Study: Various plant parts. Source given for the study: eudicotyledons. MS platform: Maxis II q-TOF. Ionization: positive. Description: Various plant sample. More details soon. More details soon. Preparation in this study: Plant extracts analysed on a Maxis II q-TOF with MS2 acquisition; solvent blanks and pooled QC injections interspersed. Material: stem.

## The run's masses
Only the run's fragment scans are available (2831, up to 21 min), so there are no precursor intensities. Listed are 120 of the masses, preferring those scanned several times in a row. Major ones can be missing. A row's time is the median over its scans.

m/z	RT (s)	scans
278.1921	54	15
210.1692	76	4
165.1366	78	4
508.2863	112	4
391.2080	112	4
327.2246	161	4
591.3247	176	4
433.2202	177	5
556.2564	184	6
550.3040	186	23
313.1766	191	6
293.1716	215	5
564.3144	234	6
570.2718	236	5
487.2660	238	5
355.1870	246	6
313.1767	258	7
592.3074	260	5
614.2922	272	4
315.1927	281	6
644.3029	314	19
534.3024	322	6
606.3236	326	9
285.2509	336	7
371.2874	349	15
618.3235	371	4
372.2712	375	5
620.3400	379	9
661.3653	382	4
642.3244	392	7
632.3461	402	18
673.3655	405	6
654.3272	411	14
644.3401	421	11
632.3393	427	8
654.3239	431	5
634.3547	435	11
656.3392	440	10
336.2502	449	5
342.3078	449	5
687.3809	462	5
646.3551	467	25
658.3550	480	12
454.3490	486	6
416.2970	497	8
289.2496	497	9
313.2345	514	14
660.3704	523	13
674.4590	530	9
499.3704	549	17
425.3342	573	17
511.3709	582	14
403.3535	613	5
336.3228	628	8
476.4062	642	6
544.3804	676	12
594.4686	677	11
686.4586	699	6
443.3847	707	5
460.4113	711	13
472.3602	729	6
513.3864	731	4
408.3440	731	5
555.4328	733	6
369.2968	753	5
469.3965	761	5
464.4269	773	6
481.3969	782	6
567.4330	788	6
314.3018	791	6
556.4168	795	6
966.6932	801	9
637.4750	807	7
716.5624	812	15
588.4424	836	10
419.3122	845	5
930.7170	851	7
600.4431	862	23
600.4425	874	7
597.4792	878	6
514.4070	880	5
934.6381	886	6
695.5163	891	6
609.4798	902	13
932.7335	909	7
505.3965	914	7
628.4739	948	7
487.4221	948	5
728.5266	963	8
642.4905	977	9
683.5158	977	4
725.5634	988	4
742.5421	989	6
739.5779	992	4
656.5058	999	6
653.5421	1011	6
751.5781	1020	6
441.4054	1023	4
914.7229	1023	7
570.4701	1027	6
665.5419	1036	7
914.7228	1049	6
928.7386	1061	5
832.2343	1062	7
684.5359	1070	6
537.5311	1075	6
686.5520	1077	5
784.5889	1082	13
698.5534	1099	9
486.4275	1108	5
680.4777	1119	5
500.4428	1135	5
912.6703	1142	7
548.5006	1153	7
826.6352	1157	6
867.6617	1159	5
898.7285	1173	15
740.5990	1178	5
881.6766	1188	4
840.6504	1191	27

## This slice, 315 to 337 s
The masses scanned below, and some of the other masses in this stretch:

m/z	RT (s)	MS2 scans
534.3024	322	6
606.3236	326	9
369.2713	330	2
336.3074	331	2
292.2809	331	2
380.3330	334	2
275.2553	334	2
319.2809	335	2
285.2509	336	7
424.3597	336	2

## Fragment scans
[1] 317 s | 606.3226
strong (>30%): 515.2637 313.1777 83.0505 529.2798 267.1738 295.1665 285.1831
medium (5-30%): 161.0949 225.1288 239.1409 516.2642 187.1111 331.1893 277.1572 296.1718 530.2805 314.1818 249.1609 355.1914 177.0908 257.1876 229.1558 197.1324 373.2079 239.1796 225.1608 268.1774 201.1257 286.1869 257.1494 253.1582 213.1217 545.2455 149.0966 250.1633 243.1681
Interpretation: Fragments: 515.2637 C29H39O8+, 313.1777 C20H25O3+, 83.0505 C5H7O+. Ion C32H48NO10+, likely [M+NH4]+ of C32H44O10; structure open. Likely class: Prenol lipids.

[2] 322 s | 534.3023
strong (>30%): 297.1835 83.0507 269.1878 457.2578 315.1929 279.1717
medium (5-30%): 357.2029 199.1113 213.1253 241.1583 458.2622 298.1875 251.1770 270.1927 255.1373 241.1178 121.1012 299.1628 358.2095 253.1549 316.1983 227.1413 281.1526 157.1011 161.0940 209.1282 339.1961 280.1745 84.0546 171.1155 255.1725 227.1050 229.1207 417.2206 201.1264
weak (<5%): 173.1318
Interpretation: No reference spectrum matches. Tentative formulas, best first: C27H45NNaO8+, score 0.11. Low-mass fragments fit 83.0507 C5H7O+.

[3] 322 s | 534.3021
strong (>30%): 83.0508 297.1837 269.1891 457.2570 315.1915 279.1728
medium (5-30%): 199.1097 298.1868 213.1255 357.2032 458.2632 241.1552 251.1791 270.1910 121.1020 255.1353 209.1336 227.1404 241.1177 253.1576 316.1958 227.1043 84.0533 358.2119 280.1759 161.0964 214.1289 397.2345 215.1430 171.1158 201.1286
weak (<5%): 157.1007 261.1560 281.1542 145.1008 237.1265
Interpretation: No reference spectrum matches. No confident formula. Low-mass fragments fit 121.1020 C9H13+, 83.0508 C5H7O+.

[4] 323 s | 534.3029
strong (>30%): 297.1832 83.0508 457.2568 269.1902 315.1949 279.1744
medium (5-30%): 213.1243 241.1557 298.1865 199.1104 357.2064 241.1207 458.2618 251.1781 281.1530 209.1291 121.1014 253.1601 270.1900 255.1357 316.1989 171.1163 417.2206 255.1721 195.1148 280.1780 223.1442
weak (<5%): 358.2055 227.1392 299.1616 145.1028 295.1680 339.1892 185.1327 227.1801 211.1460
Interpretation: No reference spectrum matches. No confident formula. Low-mass fragments fit 121.1014 C9H13+, 83.0508 C5H7O+.

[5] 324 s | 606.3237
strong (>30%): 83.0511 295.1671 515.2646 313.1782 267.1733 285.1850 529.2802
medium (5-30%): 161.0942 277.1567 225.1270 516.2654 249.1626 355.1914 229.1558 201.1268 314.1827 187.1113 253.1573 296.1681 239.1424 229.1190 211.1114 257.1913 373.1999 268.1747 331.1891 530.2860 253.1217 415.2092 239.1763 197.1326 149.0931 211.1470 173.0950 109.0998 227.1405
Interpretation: Assigned product ions: 515.2646 C29H39O8+, 313.1782 C20H25O3+, 295.1671 C20H23O2+. Ion C32H48NO10+, likely [M+NH4]+ of C32H44O10; structure open.

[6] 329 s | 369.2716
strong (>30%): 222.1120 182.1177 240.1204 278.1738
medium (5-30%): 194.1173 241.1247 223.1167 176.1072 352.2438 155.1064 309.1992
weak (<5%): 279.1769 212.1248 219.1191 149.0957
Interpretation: Best ion formula, uncertain: C20H37N2O4+.

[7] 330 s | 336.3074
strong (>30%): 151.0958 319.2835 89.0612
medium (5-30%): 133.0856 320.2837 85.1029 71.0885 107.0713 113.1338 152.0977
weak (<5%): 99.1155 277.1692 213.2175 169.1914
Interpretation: [M+NH4]+ of C18H38O4; probably Triethylene Glycol Monododecyl Ether, CCCCCCCCCCCCOCCOCCOCCO or a near isomer. Likely class: Organooxygen compounds.

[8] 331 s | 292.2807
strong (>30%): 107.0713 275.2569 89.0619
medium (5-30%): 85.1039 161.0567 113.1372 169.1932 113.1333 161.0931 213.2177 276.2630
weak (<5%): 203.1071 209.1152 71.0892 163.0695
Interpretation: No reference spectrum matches. No confident formula.

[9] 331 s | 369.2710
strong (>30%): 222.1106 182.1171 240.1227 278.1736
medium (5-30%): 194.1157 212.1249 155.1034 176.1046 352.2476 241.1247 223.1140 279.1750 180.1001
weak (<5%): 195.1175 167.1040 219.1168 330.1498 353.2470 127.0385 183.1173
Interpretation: Assigned ions: 352.2476 C20H34NO4+, 240.1227 C12H18NO4+, 194.1157 C11H16NO2+, 182.1171 C10H16NO2+. Best ion formula, uncertain: C20H37N2O4+.

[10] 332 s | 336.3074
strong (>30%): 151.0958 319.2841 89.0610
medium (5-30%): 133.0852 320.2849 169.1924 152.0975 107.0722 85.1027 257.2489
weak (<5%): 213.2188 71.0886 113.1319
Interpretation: [M+NH4]+ of C18H38O4; probably Triethylene Glycol Monododecyl Ether, CCCCCCCCCCCCOCCOCCOCCO or a near isomer. Likely class: Organooxygen compounds. This scan alone may not settle the call.

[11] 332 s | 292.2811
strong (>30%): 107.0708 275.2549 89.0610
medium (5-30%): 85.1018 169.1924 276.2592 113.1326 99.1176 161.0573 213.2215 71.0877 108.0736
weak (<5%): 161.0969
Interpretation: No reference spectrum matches. No confident formula. Neutral losses: NH3 to 275.2549. Low-mass fragments fit 89.0610 C4H9O2+, 85.1018 C6H13+. Often a marker: 89.0610 (polyethylene glycol unit); isomers are possible.

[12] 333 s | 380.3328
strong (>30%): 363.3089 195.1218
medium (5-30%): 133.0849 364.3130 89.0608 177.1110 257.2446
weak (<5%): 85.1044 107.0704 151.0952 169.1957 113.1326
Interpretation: Peaks explained: 363.3089 C20H43O5+, 195.1218 C8H19O5+. [M+NH4]+ of C20H42O5; a weak lead is 3,6,9,12-Tetraoxatetracosan-1-ol, CCCCCCCCCCCCOCCOCCOCCOCCO or something close to it.

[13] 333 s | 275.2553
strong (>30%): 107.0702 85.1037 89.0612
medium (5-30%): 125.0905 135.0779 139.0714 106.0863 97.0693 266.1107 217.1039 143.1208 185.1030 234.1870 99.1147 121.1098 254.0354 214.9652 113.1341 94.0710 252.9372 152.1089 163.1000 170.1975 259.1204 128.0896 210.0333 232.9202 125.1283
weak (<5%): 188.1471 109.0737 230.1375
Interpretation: Assigned ions: 107.0702 C4H11O3+, 99.1147 C7H15+. Best ion formula, uncertain: C16H35O3+.
Possible structures for C16H34O3 [M+H]+ (probability): 2-(2-dodecoxyethoxy)ethanol, CCCCCCCCCCCCOCCOCCO, p=38% | something else, p=62%

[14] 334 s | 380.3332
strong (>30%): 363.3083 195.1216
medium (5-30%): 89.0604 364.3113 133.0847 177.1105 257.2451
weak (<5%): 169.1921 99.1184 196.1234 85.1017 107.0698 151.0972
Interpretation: Fragments: 363.3083 C20H43O5+, 195.1216 C8H19O5+. [M+NH4]+ of C20H42O5; a weak lead is 3,6,9,12-Tetraoxatetracosan-1-ol, CCCCCCCCCCCCOCCOCCOCCOCCO or something close to it. Likely class: Organooxygen compounds.

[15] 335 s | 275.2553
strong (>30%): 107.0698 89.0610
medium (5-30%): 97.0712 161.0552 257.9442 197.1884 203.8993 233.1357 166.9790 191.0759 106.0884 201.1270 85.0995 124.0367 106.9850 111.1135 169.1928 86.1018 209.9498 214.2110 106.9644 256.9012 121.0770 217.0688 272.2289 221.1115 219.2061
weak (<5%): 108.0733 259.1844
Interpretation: Peaks explained: 197.1884 C13H25O+, 169.1928 C12H25+, 107.0698 C4H11O3+, 85.0995 C6H13+. Best ion formula, uncertain: C16H35O3+.
Possible structures for C16H34O3 [M+H]+ (probability): 2-(2-dodecoxyethoxy)ethanol, CCCCCCCCCCCCOCCOCCO, p=43% | something else, p=57%

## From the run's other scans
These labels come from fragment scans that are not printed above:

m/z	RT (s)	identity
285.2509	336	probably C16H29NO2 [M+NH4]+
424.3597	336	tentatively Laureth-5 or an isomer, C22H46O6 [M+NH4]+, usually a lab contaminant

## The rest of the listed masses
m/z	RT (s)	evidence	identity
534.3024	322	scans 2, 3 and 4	unknown
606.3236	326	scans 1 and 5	probably C32H44O10 [M+NH4]+
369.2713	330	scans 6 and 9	tentatively C20H37N2O4+
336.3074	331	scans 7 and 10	likely Triethylene Glycol Monododecyl Ether or an isomer, C18H38O4 [M+NH4]+, usually a lab contaminant
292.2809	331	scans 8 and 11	unknown
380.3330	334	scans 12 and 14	tentatively 3,6,9,12-Tetraoxatetracosan-1-ol or an isomer, C20H42O5 [M+NH4]+, usually a lab contaminant
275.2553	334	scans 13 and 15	tentatively C16H35O3+
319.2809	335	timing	probably [M+H]+ of the molecule that gives 336.3074 (likely Triethylene Glycol Monododecyl Ether or an isomer), usually a lab contaminant

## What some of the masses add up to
- At 331 s, 2 masses probably come from one molecule, likely Triethylene Glycol Monododecyl Ether or an isomer (C18H38O4), usually a lab contaminant: 336.3074 [M+NH4]+ and 319.2809 [M+H]+.